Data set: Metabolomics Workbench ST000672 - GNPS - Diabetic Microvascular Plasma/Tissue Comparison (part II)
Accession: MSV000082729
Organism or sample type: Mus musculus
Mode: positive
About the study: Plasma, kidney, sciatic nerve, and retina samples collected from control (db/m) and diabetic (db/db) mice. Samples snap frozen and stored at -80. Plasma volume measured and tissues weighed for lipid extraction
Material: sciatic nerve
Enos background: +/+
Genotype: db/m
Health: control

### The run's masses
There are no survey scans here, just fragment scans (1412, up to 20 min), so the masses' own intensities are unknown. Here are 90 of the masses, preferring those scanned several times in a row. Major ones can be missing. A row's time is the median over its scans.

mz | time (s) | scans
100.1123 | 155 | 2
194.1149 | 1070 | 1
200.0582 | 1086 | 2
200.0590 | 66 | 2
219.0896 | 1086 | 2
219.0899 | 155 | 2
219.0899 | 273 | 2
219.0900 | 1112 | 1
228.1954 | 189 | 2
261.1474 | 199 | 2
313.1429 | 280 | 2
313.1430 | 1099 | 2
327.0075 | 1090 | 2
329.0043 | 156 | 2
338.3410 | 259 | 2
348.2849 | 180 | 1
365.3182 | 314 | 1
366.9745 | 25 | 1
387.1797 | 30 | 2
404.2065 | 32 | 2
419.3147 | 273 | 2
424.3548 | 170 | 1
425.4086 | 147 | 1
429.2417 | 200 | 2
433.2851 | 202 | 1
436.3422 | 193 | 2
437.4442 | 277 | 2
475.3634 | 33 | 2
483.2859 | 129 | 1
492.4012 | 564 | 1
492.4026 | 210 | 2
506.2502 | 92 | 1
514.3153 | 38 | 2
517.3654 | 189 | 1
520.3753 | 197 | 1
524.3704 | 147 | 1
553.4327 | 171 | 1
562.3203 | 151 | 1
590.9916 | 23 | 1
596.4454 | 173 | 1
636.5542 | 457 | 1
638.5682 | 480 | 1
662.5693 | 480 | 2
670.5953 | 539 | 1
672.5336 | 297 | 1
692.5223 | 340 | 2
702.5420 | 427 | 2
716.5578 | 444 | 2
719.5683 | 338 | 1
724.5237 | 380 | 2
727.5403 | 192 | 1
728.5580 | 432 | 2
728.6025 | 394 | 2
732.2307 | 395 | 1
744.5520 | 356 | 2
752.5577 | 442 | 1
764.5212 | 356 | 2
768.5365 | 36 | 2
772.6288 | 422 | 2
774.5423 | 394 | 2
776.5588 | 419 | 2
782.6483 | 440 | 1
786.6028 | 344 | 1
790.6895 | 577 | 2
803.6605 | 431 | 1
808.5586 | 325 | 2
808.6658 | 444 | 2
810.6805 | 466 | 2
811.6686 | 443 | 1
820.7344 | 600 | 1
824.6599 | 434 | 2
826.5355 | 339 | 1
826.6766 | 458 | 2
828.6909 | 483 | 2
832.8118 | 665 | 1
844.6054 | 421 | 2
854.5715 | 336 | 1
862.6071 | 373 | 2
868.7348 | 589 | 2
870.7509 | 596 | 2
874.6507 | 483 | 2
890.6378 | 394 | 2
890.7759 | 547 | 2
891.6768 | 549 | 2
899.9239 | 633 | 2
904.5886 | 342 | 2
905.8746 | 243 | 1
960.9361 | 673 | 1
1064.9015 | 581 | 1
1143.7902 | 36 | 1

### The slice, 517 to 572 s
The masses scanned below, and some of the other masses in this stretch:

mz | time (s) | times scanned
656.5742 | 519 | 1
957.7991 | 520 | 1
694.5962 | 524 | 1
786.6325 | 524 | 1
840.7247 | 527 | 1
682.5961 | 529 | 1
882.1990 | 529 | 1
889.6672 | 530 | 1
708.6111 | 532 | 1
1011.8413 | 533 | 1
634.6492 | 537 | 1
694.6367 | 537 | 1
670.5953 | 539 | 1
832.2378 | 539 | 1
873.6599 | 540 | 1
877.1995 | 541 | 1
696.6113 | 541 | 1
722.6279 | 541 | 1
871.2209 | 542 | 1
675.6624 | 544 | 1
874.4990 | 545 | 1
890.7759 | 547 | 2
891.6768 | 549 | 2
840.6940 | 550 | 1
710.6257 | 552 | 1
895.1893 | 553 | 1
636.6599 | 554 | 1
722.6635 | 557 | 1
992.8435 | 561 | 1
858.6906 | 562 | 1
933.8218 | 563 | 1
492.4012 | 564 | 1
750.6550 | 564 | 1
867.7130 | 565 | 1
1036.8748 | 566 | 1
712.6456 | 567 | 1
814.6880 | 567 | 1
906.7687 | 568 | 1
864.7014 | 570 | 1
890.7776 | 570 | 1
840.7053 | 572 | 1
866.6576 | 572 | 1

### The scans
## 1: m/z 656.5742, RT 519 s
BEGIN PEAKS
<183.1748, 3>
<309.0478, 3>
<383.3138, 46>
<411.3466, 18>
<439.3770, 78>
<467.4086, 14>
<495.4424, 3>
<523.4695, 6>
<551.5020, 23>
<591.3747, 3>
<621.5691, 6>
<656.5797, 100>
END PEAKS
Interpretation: Tentative composition C39H78NO6+.
Peak formulas, by exact mass:
  656.5797 C39H78NO6+ (precursor)
  551.5020 C35H67O4+
  523.4695 C33H63O4+
  495.4424 C31H59O4+
  467.4086 C29H55O4+
  439.3770 C27H51O4+
  411.3466 C25H47O4+
  383.3138 C23H43O4+

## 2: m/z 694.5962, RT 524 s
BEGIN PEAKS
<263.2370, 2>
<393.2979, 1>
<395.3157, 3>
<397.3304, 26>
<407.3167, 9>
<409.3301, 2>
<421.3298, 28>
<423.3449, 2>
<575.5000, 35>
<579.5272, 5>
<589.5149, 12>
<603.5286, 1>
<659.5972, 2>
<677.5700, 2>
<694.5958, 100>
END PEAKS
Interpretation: Likely formula C42H76O6 ([M+NH4]+, ion C42H80NO6+). Confidence 0.97. Class: Glycerolipids.
Peak formulas, by exact mass:
  694.5958 C42H80NO6+ (precursor)
  677.5700 C42H77O6+
  575.5000 C37H67O4+
  423.3449 C26H47O4+
  421.3298 C26H45O4+
  409.3301 C25H45O4+
  407.3167 C25H43O4+
  397.3304 C24H45O4+
  395.3157 C24H43O4+
  393.2979 C24H41O4+
  263.2370 C18H31O+

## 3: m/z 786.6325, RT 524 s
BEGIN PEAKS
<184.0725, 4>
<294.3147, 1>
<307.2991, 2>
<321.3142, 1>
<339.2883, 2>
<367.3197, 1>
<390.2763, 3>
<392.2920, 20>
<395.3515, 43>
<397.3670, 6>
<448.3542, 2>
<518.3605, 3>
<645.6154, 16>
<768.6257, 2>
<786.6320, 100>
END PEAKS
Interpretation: The ion is C45H89NO7P+. Confidence 1.00. Class: Glycerophospholipids.
Peak formulas, by exact mass:
  786.6320 C45H89NO7P+ (precursor)
  768.6257 C45H87NO6P+
  645.6154 C43H81O3+
  518.3605 C27H53NO6P+
  397.3670 C25H49O3+
  395.3515 C25H47O3+
  392.2920 C20H43NO4P+
  390.2763 C20H41NO4P+
  339.2883 C21H39O3+
  184.0725 C5H15NO4P+

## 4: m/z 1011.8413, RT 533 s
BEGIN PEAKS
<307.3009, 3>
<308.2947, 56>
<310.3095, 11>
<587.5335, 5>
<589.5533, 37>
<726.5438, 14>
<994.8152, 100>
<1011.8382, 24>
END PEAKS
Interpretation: Likely formula C59H112NO8P ([M+NH4]+, ion C59H116N2O8P+). Confidence 0.75.
Ranked candidates for C59H112NO8P [M+NH4]+:
  CCCCCC=CCC=CCCCCCCCC(=O)OC(COCCCCCCCCCCCCCCCCCC)COP(=O)(O)OCCNC(=O)CCCCCCCC=CCCCCCCCC: 27%
  something else: 73%
Peak formulas, by exact mass:
  1011.8382 C59H116N2O8P+ (precursor)
  994.8152 C59H113NO8P+
  726.5438 C41H77NO7P+
  310.3095 C20H40NO+
  308.2947 C20H38NO+

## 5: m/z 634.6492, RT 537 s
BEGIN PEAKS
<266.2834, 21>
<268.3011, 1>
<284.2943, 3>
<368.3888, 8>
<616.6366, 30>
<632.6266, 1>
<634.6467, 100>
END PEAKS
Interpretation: The ion is C42H84NO2+. Confidence 1.00.
Peak formulas, by exact mass:
  634.6467 C42H84NO2+ (precursor)
  616.6366 C42H82NO+
  368.3888 C24H50NO+
  284.2943 C18H38NO+
  268.3011 C18H38N+
  266.2834 C18H36N+

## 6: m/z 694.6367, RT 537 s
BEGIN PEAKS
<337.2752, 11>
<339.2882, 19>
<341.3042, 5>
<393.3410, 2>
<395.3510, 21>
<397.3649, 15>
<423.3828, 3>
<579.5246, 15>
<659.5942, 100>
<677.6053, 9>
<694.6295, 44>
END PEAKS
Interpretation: Likely formula C43H80O5 ([M+NH4]+, ion C43H84NO5+). Confidence 0.98. Class: Glycerolipids.
Peak formulas, by exact mass:
  694.6295 C43H84NO5+ (precursor)
  677.6053 C43H81O5+
  659.5942 C43H79O4+
  395.3510 C25H47O3+
  341.3042 C21H41O3+
  339.2882 C21H39O3+
  337.2752 C21H37O3+

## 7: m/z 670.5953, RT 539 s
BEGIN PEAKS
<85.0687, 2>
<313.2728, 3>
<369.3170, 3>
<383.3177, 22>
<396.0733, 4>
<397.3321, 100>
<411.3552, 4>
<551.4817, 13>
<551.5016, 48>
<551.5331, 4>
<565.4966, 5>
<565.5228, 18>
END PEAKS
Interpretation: Likely formula C40H76O6 ([M+NH4]+, ion C40H80NO6+). Confidence 0.95. Class: Glycerolipids.
Peak formulas, by exact mass:
  551.5016 C35H67O4+
  397.3321 C24H45O4+
  383.3177 C23H43O4+

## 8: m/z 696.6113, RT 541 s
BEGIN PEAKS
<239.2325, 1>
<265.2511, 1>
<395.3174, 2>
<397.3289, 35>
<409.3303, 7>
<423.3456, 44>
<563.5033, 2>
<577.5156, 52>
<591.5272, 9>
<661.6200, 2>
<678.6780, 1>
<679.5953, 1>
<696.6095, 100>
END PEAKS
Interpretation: Likely formula C42H78O6 ([M+NH4]+, ion C42H82NO6+). Confidence 0.98. Class: Glycerolipids.
Peak formulas, by exact mass:
  696.6095 C42H82NO6+ (precursor)
  591.5272 C37H69NO4+•
  577.5156 C37H69O4+
  423.3456 C26H47O4+
  409.3303 C25H45O4+
  397.3289 C24H45O4+
  395.3174 C24H43O4+

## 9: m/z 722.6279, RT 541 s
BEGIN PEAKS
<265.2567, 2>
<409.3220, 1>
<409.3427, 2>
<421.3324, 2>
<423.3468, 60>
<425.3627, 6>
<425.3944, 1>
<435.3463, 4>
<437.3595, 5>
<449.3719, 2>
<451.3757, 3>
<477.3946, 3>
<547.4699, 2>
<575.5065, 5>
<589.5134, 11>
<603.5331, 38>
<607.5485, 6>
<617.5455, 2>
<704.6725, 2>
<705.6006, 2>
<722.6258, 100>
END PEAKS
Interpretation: Likely formula C44H80O6 ([M+NH4]+, ion C44H84NO6+). Confidence 0.95. Class: Glycerolipids.
Peak formulas, by exact mass:
  722.6258 C44H84NO6+ (precursor)
  607.5485 C42H71O2+
  603.5331 C39H71O4+
  575.5065 C37H67O4+
  477.3946 C30H53O4+
  451.3757 C28H51O4+
  435.3463 C27H47O4+
  425.3627 C26H49O4+
  423.3468 C26H47O4+

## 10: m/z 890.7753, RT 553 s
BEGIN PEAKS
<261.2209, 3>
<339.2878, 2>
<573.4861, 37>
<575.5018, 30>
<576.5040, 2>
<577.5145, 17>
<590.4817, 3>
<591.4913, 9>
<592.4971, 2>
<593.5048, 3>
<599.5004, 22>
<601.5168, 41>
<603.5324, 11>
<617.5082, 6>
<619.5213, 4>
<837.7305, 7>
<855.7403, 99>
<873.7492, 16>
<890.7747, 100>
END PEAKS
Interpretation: Likely formula C55H100O7 ([M+NH4]+, ion C55H104NO7+). Confidence 0.98. Class: Glycerolipids.
Peak formulas, by exact mass:
  890.7747 C55H104NO7+ (precursor)
  873.7492 C55H101O7+
  855.7403 C55H99O6+
  837.7305 C55H97O5+
  603.5324 C39H71O4+
  601.5168 C39H69O4+
  575.5018 C37H67O4+
  573.4861 C37H65O4+

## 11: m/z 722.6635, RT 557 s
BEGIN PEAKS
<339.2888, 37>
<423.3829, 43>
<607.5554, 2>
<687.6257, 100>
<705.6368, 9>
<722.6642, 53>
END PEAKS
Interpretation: Fragments are those of a diacylglycerol. Mass fits DG 18:1_24:1, C45H84O5, as [M+NH4]+.
Peak formulas, by exact mass:
  722.6642 C45H88NO5+ (precursor)
  705.6368 C45H85O5+
  687.6257 C45H83O4+
  423.3829 C27H51O3+
  339.2888 C21H39O3+

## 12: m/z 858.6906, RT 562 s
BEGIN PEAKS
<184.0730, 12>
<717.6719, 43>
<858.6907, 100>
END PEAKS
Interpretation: The ion is C49H97NO8P+. Confidence 0.99. Class: Glycerophospholipids.
Peak formulas, by exact mass:
  858.6907 C49H97NO8P+ (precursor)
  184.0730 C5H15NO4P+

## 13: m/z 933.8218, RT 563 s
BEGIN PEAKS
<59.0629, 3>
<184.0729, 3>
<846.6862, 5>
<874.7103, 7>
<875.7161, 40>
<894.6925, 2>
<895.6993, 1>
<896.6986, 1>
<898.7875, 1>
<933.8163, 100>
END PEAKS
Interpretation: The ion is C57H109N2O7+. Another ion of the same compound would help confirm this.

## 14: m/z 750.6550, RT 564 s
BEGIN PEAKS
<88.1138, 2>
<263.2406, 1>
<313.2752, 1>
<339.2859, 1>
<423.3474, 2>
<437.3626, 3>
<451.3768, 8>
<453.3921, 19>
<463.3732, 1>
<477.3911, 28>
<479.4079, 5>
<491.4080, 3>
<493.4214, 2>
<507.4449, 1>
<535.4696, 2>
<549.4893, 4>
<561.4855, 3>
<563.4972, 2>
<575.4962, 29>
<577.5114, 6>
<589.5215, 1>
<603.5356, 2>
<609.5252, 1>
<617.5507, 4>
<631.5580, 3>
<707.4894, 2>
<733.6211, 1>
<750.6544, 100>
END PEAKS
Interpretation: The ion is best explained as C46H88NO6+.
Peak formulas, by exact mass:
  750.6544 C46H88NO6+ (precursor)
  617.5507 C40H73O4+
  603.5356 C39H71O4+
  589.5215 C38H69O4+
  577.5114 C36H67NO4+•
  561.4855 C36H65O4+
  549.4893 C35H65O4+
  535.4696 C34H63O4+
  507.4449 C32H59O4+
  491.4080 C31H55O4+
  479.4079 C30H55O4+
  477.3911 C30H53O4+
  453.3921 C28H53O4+
  451.3768 C28H51O4+
  437.3626 C27H49O4+
  423.3474 C26H47O4+

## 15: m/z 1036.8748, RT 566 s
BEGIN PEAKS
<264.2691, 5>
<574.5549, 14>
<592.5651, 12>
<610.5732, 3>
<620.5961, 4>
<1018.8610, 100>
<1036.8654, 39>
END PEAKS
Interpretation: Likely formula C62H117NO10 ([M+H]+, ion C62H118NO10+). Confidence 0.98. Class: Sphingolipids.
Peak formulas, by exact mass:
  1036.8654 C62H118NO10+ (precursor)
  1018.8610 C62H116NO9+
  592.5651 C38H74NO3+
  574.5549 C38H72NO2+
  264.2691 C18H34N+

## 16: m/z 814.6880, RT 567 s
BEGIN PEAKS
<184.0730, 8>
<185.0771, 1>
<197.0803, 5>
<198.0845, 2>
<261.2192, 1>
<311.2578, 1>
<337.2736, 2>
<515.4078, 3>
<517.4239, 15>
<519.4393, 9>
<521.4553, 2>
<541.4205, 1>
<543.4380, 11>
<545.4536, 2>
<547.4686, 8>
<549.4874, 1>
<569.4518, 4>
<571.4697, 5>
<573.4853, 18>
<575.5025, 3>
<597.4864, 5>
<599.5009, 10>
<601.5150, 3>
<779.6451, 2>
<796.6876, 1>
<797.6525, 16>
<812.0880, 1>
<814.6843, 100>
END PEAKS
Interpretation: Formula only (level 4): ion C51H92NO6+; adduct uncertain.
Peak formulas, by exact mass:
  814.6843 C51H92NO6+ (precursor)
  599.5009 C39H67O4+
  597.4864 C39H65O4+
  575.5025 C37H67O4+
  573.4853 C37H65O4+
  571.4697 C37H63O4+
  549.4874 C35H65O4+
  547.4686 C35H63O4+
  545.4536 C35H61O4+
  543.4380 C35H59O4+
  521.4553 C33H61O4+
  519.4393 C33H59O4+
  517.4239 C33H57O4+
  515.4078 C33H55O4+
  337.2736 C21H37O3+
  311.2578 C19H35O3+
  197.0803 C10H13O4+

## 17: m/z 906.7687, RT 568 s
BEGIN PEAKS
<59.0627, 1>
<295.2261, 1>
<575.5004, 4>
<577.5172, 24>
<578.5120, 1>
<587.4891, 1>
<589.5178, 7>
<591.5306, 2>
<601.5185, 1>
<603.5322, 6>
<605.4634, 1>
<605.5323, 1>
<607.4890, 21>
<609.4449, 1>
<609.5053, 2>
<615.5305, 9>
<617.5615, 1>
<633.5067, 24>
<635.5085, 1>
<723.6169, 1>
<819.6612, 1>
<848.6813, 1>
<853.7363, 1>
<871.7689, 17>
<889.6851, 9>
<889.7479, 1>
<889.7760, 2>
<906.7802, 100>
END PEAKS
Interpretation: The ion is C55H104NO8+. Confidence 0.93. Class: Glycerolipids.
Peak formulas, by exact mass:
  906.7802 C55H104NO8+ (precursor)
  889.7479 C55H101O8+
  871.7689 C55H101NO6+•
  633.5067 C39H69O6+
  609.5053 C37H69O6+
  603.5322 C39H71O4+
  601.5185 C39H69O4+
  589.5178 C38H69O4+
  577.5172 C37H69O4+
  575.5004 C37H67O4+

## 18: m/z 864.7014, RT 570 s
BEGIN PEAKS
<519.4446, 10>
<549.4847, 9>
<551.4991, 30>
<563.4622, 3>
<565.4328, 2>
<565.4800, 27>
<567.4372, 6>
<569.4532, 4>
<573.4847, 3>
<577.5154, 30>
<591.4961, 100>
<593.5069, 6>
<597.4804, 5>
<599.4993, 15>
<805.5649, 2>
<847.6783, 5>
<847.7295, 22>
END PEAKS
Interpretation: Tentative composition C55H94NO6+.
Peak formulas, by exact mass:
  847.6783 C55H91O6+
  591.4961 C37H67O5+
  577.5154 C37H69O4+
  567.4372 C37H59O4+
  565.4800 C35H65O5+
  549.4847 C35H65O4+

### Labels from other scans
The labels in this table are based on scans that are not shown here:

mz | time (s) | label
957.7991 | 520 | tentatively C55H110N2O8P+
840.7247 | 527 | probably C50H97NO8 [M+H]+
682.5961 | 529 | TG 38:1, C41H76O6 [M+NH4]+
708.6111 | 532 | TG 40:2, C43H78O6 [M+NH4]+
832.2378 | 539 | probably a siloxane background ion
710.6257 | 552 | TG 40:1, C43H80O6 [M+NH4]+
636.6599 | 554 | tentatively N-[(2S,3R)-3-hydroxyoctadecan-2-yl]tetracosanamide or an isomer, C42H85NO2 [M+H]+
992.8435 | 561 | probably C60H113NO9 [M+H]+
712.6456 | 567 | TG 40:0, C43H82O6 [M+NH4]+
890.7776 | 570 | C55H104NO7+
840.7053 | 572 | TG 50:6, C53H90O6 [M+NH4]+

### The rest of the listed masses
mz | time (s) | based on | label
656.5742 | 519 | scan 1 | tentatively C39H78NO6+
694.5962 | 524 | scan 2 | probably C42H76O6 [M+NH4]+
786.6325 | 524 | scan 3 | C45H89NO7P+
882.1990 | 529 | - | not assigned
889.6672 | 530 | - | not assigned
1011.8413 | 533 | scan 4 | probably C59H112NO8P [M+NH4]+
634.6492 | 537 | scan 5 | C42H84NO2+
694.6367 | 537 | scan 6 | probably C43H80O5 [M+NH4]+
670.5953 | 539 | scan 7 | probably C40H76O6 [M+NH4]+
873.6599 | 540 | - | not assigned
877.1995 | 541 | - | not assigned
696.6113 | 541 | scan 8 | probably C42H78O6 [M+NH4]+
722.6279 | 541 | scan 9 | probably C44H80O6 [M+NH4]+
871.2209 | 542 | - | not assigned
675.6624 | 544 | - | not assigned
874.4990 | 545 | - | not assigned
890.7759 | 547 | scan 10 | probably C55H100O7 [M+NH4]+
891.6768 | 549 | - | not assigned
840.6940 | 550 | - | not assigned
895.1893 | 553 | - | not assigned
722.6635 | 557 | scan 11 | DG 18:1_24:1, C45H84O5 [M+NH4]+
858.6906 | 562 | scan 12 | C49H97NO8P+
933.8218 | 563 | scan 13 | probably C57H109N2O7+
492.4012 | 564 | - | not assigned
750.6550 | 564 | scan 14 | C46H88NO6+
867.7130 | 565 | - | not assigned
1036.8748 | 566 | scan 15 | probably C62H117NO10 [M+H]+
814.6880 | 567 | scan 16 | C51H92NO6+
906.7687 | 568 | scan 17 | C55H104NO8+
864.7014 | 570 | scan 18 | tentatively C55H94NO6+
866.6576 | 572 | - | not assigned